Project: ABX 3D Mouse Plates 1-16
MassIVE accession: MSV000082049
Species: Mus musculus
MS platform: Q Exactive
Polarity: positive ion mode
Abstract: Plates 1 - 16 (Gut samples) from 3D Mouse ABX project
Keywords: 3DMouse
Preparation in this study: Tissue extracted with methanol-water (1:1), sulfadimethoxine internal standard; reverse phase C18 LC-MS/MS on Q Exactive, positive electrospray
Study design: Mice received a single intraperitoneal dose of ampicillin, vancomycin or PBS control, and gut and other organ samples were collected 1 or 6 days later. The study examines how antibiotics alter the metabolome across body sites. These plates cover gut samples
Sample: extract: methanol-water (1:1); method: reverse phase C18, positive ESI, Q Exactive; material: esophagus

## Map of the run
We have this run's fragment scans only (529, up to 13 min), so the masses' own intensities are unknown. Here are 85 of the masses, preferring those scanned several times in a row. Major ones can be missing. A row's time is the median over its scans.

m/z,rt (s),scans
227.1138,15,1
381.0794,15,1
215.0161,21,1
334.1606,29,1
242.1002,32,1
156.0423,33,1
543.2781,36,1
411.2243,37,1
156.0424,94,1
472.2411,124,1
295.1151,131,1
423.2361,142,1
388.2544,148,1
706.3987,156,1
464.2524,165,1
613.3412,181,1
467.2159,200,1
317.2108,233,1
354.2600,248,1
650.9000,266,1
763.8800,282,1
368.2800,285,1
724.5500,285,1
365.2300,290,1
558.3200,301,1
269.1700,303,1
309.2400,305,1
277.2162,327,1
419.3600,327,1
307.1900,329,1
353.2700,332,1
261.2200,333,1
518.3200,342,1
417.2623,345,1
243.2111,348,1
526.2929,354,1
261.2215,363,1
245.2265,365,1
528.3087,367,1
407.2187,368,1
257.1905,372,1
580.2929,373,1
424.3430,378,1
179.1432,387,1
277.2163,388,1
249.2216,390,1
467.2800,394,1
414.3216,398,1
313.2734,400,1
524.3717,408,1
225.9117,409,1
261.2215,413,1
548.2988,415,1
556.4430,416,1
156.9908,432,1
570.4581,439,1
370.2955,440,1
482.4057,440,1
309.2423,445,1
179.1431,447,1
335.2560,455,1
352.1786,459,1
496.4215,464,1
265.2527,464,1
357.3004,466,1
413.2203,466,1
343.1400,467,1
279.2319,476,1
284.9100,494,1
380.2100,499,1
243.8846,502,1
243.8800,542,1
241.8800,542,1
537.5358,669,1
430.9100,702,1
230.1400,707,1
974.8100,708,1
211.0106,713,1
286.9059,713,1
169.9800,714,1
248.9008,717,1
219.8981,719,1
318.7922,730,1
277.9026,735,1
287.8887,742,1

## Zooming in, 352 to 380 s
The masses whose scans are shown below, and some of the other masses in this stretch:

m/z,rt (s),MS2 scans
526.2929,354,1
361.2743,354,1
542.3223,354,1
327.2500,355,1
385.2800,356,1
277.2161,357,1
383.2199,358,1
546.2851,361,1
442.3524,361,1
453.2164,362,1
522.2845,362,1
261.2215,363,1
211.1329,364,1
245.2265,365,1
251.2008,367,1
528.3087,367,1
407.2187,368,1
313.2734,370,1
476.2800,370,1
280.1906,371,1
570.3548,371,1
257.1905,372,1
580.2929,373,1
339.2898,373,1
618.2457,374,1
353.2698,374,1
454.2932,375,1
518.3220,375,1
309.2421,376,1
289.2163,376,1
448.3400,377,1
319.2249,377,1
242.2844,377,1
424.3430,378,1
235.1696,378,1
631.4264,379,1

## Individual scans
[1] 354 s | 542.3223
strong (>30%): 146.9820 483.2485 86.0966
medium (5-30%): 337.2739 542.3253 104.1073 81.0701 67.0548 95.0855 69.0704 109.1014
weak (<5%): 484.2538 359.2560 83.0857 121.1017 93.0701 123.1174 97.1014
Likely formula C26H50NO7P ([M+Na]+, ion C26H50NNaO7P+).
Fragment ions: 542.3253 = C26H50NNaO7P+ precursor; 483.2485 = C23H41NaO7P+ loss of C3H9N; 359.2560 = C21H36NaO3+; 337.2739 = C21H37O3+; 146.9820 = C2H5NaO4P+; 109.1014 = C8H13+; 104.1073 = C5H14NO+; 95.0855 = C7H11+; 86.0966 = C5H12N+; 83.0857 = C6H11+; 81.0701 = C6H9+; 69.0704 = C5H9+; 67.0548 = C5H7+

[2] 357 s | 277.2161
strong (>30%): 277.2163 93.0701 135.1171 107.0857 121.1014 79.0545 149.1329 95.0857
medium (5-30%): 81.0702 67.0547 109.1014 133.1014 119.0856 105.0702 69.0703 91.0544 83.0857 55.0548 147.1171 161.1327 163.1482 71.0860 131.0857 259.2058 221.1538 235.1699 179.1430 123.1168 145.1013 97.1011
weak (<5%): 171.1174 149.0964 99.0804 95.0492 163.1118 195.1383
The ion is C18H29O2+.
Fragment ions: 277.2163 = C18H29O2+ precursor; 259.2058 = C18H27O+ loss of H2O; 235.1699 = C15H23O2+ loss of C3H6; 221.1538 = C14H21O2+ loss of C4H8; 195.1383 = C12H19O2+ loss of C6H10; 179.1430 = C12H19O+ loss of C6H10O; 163.1482 = C12H19+; 163.1118 = C11H15O+; 161.1327 = C12H17+; 149.1329 = C11H17+; 149.0964 = C10H13O+; 147.1171 = C11H15+; 145.1013 = C11H13+; 135.1171 = C10H15+; 133.1014 = C10H13+; 131.0857 = C10H11+; 123.1168 = C9H15+; 121.1014 = C9H13+; 119.0856 = C9H11+; 109.1014 = C8H13+; 107.0857 = C8H11+; 105.0702 = C8H9+; 99.0804 = C6H11O+; 97.1011 = C7H13+; 95.0857 = C7H11+; 95.0492 = C6H7O+; 93.0701 = C7H9+; 91.0544 = C7H7+; 83.0857 = C6H11+; 81.0702 = C6H9+; 79.0545 = C6H7+; 71.0860 = C5H11+; 69.0703 = C5H9+; 67.0547 = C5H7+; 55.0548 = C4H7+

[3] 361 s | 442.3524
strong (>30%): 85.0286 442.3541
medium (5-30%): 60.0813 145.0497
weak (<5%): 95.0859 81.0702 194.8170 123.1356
Lipid: CAR 18:1;O (C25H47NO5, [M+H]+).
Fragment ions: 442.3541 = C25H48NO5+ precursor; 145.0497 = C6H9O4+; 85.0286 = C4H5O2+; 60.0813 = C3H10N+

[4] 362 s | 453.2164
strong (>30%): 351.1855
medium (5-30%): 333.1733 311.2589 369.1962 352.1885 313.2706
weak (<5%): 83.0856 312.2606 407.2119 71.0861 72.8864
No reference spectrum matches. Formula candidates: C20H39O7P2+ 0.56. The first would be C20H38O7P2 as [M+H]+. If C20H39O7P2+: assigned product ions: 369.1962 C16H35O5P2+, 351.1855 C16H33O4P2+, 333.1733 C16H31O3P2+, 311.2589 C19H35O3+, 83.0856 C6H11+.

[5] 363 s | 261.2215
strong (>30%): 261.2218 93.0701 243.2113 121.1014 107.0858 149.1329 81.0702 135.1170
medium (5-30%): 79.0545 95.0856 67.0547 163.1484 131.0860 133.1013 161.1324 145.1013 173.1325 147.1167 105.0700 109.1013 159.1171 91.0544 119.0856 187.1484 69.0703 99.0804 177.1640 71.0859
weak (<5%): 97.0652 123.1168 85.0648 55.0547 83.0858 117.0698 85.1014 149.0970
The ion is C18H29O+.
Fragment ions: 261.2218 = C18H29O+ precursor; 243.2113 = C18H27+ loss of H2O; 187.1484 = C14H19+ loss of C4H10O; 177.1640 = C13H21+ loss of C5H8O; 173.1325 = C13H17+ loss of C5H12O; 163.1484 = C12H19+ loss of C6H10O; 161.1324 = C12H17+; 159.1171 = C12H15+; 149.1329 = C11H17+; 149.0970 = C10H13O+; 147.1167 = C11H15+; 145.1013 = C11H13+; 135.1170 = C10H15+; 133.1013 = C10H13+; 131.0860 = C10H11+; 123.1168 = C9H15+; 121.1014 = C9H13+; 119.0856 = C9H11+; 117.0698 = C9H9+; 109.1013 = C8H13+; 107.0858 = C8H11+; 105.0700 = C8H9+; 99.0804 = C6H11O+; 97.0652 = C6H9O+; 95.0856 = C7H11+; 93.0701 = C7H9+; 91.0544 = C7H7+; 85.1014 = C6H13+; 85.0648 = C5H9O+; 83.0858 = C6H11+; 81.0702 = C6H9+; 79.0545 = C6H7+; 71.0859 = C5H11+; 69.0703 = C5H9+; 67.0547 = C5H7+; 55.0547 = C4H7+

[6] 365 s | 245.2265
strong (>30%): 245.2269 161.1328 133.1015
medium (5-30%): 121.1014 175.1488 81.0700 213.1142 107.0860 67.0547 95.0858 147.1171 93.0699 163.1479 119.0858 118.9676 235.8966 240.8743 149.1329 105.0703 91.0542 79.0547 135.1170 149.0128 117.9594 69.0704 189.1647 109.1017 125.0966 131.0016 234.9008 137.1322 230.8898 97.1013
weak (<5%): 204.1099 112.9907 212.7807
The ion is C18H29+.
Fragment ions: 245.2269 = C18H29+ precursor; 189.1647 = C14H21+ loss of C4H8; 175.1488 = C13H19+ loss of C5H10; 163.1479 = C12H19+ loss of C6H10; 161.1328 = C12H17+ loss of C6H12; 149.1329 = C11H17+ loss of C7H12; 147.1171 = C11H15+ loss of C7H14; 137.1322 = C10H17+; 135.1170 = C10H15+; 133.1015 = C10H13+; 121.1014 = C9H13+; 119.0858 = C9H11+; 109.1017 = C8H13+; 107.0860 = C8H11+; 105.0703 = C8H9+; 97.1013 = C7H13+; 95.0858 = C7H11+; 93.0699 = C7H9+; 91.0542 = C7H7+; 81.0700 = C6H9+; 79.0547 = C6H7+; 69.0704 = C5H9+; 67.0547 = C5H7+
Candidates for C18H30O [M+H-H2O]+, with the chance of each: octadeca-7,9,12,15-tetraen-6-ol, CCC=CCC=CCC=CC=CC(O)CCCCC: 44%; octadeca-3,6,10,12-tetraen-9-ol, CCC=CCC=CCC(O)C=CC=CCCCCC: 6%; octadeca-4,6,9,12-tetraen-3-ol, CCCCCC=CCC=CCC=CC=CC(O)CC: 4%; something else: 46%

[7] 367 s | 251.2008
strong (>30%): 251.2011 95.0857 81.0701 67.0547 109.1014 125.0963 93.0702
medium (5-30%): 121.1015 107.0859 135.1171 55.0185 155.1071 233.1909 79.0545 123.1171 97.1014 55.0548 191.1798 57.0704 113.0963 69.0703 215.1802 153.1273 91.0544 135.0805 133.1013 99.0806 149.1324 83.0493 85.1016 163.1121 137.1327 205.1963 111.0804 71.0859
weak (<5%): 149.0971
The ion is C16H27O2+.
Fragment ions: 251.2011 = C16H27O2+ precursor; 233.1909 = C16H25O+ loss of H2O; 215.1802 = C16H23+ loss of 2 H2O; 205.1963 = C15H25+ loss of CH2O2; 191.1798 = C14H23+ loss of C2H4O2; 163.1121 = C11H15O+ loss of C5H12O; 155.1071 = C9H15O2+ loss of C7H12; 153.1273 = C10H17O+ loss of C6H10O; 149.1324 = C11H17+; 149.0971 = C10H13O+; 137.1327 = C10H17+; 135.1171 = C10H15+; 135.0805 = C9H11O+; 133.1013 = C10H13+; 125.0963 = C8H13O+; 123.1171 = C9H15+; 121.1015 = C9H13+; 113.0963 = C7H13O+; 111.0804 = C7H11O+; 109.1014 = C8H13+; 107.0859 = C8H11+; 99.0806 = C6H11O+; 97.1014 = C7H13+; 95.0857 = C7H11+; 93.0702 = C7H9+; 91.0544 = C7H7+; 85.1016 = C6H13+; 83.0493 = C5H7O+; 81.0701 = C6H9+; 79.0545 = C6H7+; 71.0859 = C5H11+; 69.0703 = C5H9+; 67.0547 = C5H7+; 57.0704 = C4H9+; 55.0548 = C4H7+; 55.0185 = C3H3O+

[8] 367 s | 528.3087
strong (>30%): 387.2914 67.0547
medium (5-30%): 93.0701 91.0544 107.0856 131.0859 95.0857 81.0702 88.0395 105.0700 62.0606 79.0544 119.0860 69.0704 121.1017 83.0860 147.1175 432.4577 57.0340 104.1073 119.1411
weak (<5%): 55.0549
[M+H]+ of LPE 22:5, C27H46NO7P (rule-based lipid annotation).
Fragment ions: 387.2914 = C25H39O3+; 147.1175 = C11H15+; 131.0859 = C10H11+; 121.1017 = C9H13+; 119.0860 = C9H11+; 107.0856 = C8H11+; 105.0700 = C8H9+; 95.0857 = C7H11+; 93.0701 = C7H9+; 91.0544 = C7H7+; 88.0395 = C3H6NO2+; 83.0860 = C6H11+; 81.0702 = C6H9+; 79.0544 = C6H7+; 69.0704 = C5H9+; 67.0547 = C5H7+; 62.0606 = C2H8NO+; 57.0340 = C3H5O+; 55.0549 = C4H7+

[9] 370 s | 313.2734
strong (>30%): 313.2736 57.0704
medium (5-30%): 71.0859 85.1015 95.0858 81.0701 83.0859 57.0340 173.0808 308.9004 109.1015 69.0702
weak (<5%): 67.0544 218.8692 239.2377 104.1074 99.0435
The ion is C19H37O3+.
Fragment ions: 313.2736 = C19H37O3+ precursor; 239.2377 = C16H31O+ loss of C3H6O2; 109.1015 = C8H13+; 99.0435 = C5H7O2+; 95.0858 = C7H11+; 85.1015 = C6H13+; 83.0859 = C6H11+; 81.0701 = C6H9+; 71.0859 = C5H11+; 69.0702 = C5H9+; 67.0544 = C5H7+; 57.0704 = C4H9+; 57.0340 = C3H5O+

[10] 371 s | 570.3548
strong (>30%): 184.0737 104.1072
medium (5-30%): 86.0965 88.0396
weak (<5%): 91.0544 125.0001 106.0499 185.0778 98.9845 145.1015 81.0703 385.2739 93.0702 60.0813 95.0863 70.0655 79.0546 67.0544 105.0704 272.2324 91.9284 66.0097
Level 3: LPC 22:5 | C30H52NO7P | [M+H]+.
Fragment ions: 184.0737 = C5H15NO4P+; 125.0001 = C2H6O4P+; 104.1072 = C5H14NO+; 91.0544 = C7H7+; 88.0396 = C3H6NO2+; 86.0965 = C5H12N+

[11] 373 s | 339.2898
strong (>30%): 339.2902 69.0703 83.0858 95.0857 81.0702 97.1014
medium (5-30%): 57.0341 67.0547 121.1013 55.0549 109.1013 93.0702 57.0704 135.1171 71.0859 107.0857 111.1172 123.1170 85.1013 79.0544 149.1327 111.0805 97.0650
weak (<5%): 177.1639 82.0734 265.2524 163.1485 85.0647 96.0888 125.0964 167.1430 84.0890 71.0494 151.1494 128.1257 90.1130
Likely formula C21H40O4 ([M+H-H2O]+, ion C21H39O3+). Likely class: Glycerolipids.
Fragment ions: 339.2902 = C21H39O3+ precursor; 265.2524 = C18H33O+ loss of C3H6O2; 177.1639 = C13H21+; 163.1485 = C12H19+; 149.1327 = C11H17+; 135.1171 = C10H15+; 123.1170 = C9H15+; 121.1013 = C9H13+; 111.1172 = C8H15+; 111.0805 = C7H11O+; 109.1013 = C8H13+; 107.0857 = C8H11+; 97.1014 = C7H13+; 97.0650 = C6H9O+; 95.0857 = C7H11+; 93.0702 = C7H9+; 85.1013 = C6H13+; 85.0647 = C5H9O+; 83.0858 = C6H11+; 81.0702 = C6H9+; 79.0544 = C6H7+; 71.0859 = C5H11+; 69.0703 = C5H9+; 67.0547 = C5H7+; 57.0704 = C4H9+; 57.0341 = C3H5O+; 55.0549 = C4H7+

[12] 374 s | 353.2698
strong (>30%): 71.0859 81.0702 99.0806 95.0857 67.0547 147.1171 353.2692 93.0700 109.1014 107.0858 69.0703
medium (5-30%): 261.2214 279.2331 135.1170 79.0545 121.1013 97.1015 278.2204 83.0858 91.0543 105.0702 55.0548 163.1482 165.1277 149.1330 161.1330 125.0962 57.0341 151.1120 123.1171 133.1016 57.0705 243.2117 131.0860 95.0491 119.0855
The ion is C21H37O4+.
Fragment ions: 353.2692 = C21H37O4+ precursor; 279.2331 = C18H31O2+ loss of C3H6O2; 261.2214 = C18H29O+ loss of C3H8O3; 243.2117 = C18H27+; 165.1277 = C11H17O+; 163.1482 = C12H19+; 161.1330 = C12H17+; 151.1120 = C10H15O+; 149.1330 = C11H17+; 147.1171 = C11H15+; 135.1170 = C10H15+; 133.1016 = C10H13+; 131.0860 = C10H11+; 125.0962 = C8H13O+; 123.1171 = C9H15+; 121.1013 = C9H13+; 119.0855 = C9H11+; 109.1014 = C8H13+; 107.0858 = C8H11+; 105.0702 = C8H9+; 99.0806 = C6H11O+; 97.1015 = C7H13+; 95.0857 = C7H11+; 95.0491 = C6H7O+; 93.0700 = C7H9+; 91.0543 = C7H7+; 83.0858 = C6H11+; 81.0702 = C6H9+; 79.0545 = C6H7+; 71.0859 = C5H11+; 69.0703 = C5H9+; 67.0547 = C5H7+; 57.0705 = C4H9+; 57.0341 = C3H5O+; 55.0548 = C4H7+

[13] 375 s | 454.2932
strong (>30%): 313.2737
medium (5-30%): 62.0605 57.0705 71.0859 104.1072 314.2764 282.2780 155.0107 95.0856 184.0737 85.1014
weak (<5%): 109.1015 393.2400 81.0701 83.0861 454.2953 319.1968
The ion is C21H45NO7P+.
Fragment ions: 454.2953 = C21H45NO7P+ precursor; 393.2400 = C19H38O6P+ loss of C2H7NO; 313.2737 = C19H37O3+; 184.0737 = C5H15NO4P+; 155.0107 = C3H8O5P+; 109.1015 = C8H13+; 104.1072 = C5H14NO+; 95.0856 = C7H11+; 85.1014 = C6H13+; 81.0701 = C6H9+; 71.0859 = C5H11+; 62.0605 = C2H8NO+; 57.0705 = C4H9+

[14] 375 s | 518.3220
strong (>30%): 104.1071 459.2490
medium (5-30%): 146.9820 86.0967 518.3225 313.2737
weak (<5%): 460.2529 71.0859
[M+Na]+ of LPC 16:0, C24H50NO7P; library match, given at the level the spectrum supports.
Fragment ions: 518.3225 = C24H50NNaO7P+ precursor; 459.2490 = C21H41NaO7P+ loss of C3H9N; 313.2737 = C19H37O3+; 146.9820 = C2H5NaO4P+; 104.1071 = C5H14NO+; 86.0967 = C5H12N+; 71.0859 = C5H11+

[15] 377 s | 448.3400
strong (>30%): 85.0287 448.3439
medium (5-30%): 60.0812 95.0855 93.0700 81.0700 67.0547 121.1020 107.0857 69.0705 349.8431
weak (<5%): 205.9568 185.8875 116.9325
C27H45NO4, seen as [M+H]+: CAR 20:4.
Fragment ions: 448.3439 = C27H46NO4+ precursor; 107.0857 = C8H11+; 95.0855 = C7H11+; 93.0700 = C7H9+; 85.0287 = C4H5O2+; 81.0700 = C6H9+; 69.0705 = C5H9+; 67.0547 = C5H7+; 60.0812 = C3H10N+

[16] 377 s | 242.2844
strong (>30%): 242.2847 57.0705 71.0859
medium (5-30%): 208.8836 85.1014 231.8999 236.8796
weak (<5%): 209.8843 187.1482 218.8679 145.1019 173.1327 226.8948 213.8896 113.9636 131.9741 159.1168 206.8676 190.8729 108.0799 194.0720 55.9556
The ion is C16H36N+.
Fragment ions: 242.2847 = C16H36N+ precursor; 85.1014 = C6H13+; 71.0859 = C5H11+; 57.0705 = C4H9+

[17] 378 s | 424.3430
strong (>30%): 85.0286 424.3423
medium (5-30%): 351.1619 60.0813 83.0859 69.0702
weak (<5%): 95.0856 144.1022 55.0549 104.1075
The ion is C25H46NO4+.
Fragment ions: 424.3423 = C25H46NO4+ precursor; 85.0286 = C4H5O2+; 83.0859 = C6H11+; 69.0702 = C5H9+; 60.0813 = C3H10N+

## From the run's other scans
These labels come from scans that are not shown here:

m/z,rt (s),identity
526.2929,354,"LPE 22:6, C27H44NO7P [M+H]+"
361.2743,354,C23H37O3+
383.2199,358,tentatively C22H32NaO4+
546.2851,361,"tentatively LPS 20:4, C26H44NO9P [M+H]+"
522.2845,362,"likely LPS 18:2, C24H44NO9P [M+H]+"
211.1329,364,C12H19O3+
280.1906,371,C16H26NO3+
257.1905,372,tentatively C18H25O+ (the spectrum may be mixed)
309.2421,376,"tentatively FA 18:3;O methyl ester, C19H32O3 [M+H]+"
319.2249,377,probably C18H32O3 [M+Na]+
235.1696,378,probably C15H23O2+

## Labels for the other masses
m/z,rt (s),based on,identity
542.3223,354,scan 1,probably C26H50NO7P [M+Na]+
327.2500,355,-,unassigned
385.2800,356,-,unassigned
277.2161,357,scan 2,C18H29O2+
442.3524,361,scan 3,"CAR 18:1;O, C25H47NO5 [M+H]+"
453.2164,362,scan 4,unassigned
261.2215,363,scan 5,C18H29O+
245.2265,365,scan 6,C18H29+
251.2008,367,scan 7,C16H27O2+
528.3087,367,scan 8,"LPE 22:5, C27H46NO7P [M+H]+"
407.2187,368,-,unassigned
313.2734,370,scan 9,C19H37O3+
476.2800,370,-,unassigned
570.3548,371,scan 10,"LPC 22:5, C30H52NO7P [M+H]+"
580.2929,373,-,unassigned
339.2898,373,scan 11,probably C21H40O4 [M+H-H2O]+
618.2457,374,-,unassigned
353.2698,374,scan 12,C21H37O4+
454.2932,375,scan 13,C21H45NO7P+
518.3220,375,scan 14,"putatively LPC 16:0, C24H50NO7P [M+Na]+"
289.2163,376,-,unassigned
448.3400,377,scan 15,"putatively CAR 20:4, C27H45NO4 [M+H]+"
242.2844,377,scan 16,C16H36N+
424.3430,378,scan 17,C25H46NO4+
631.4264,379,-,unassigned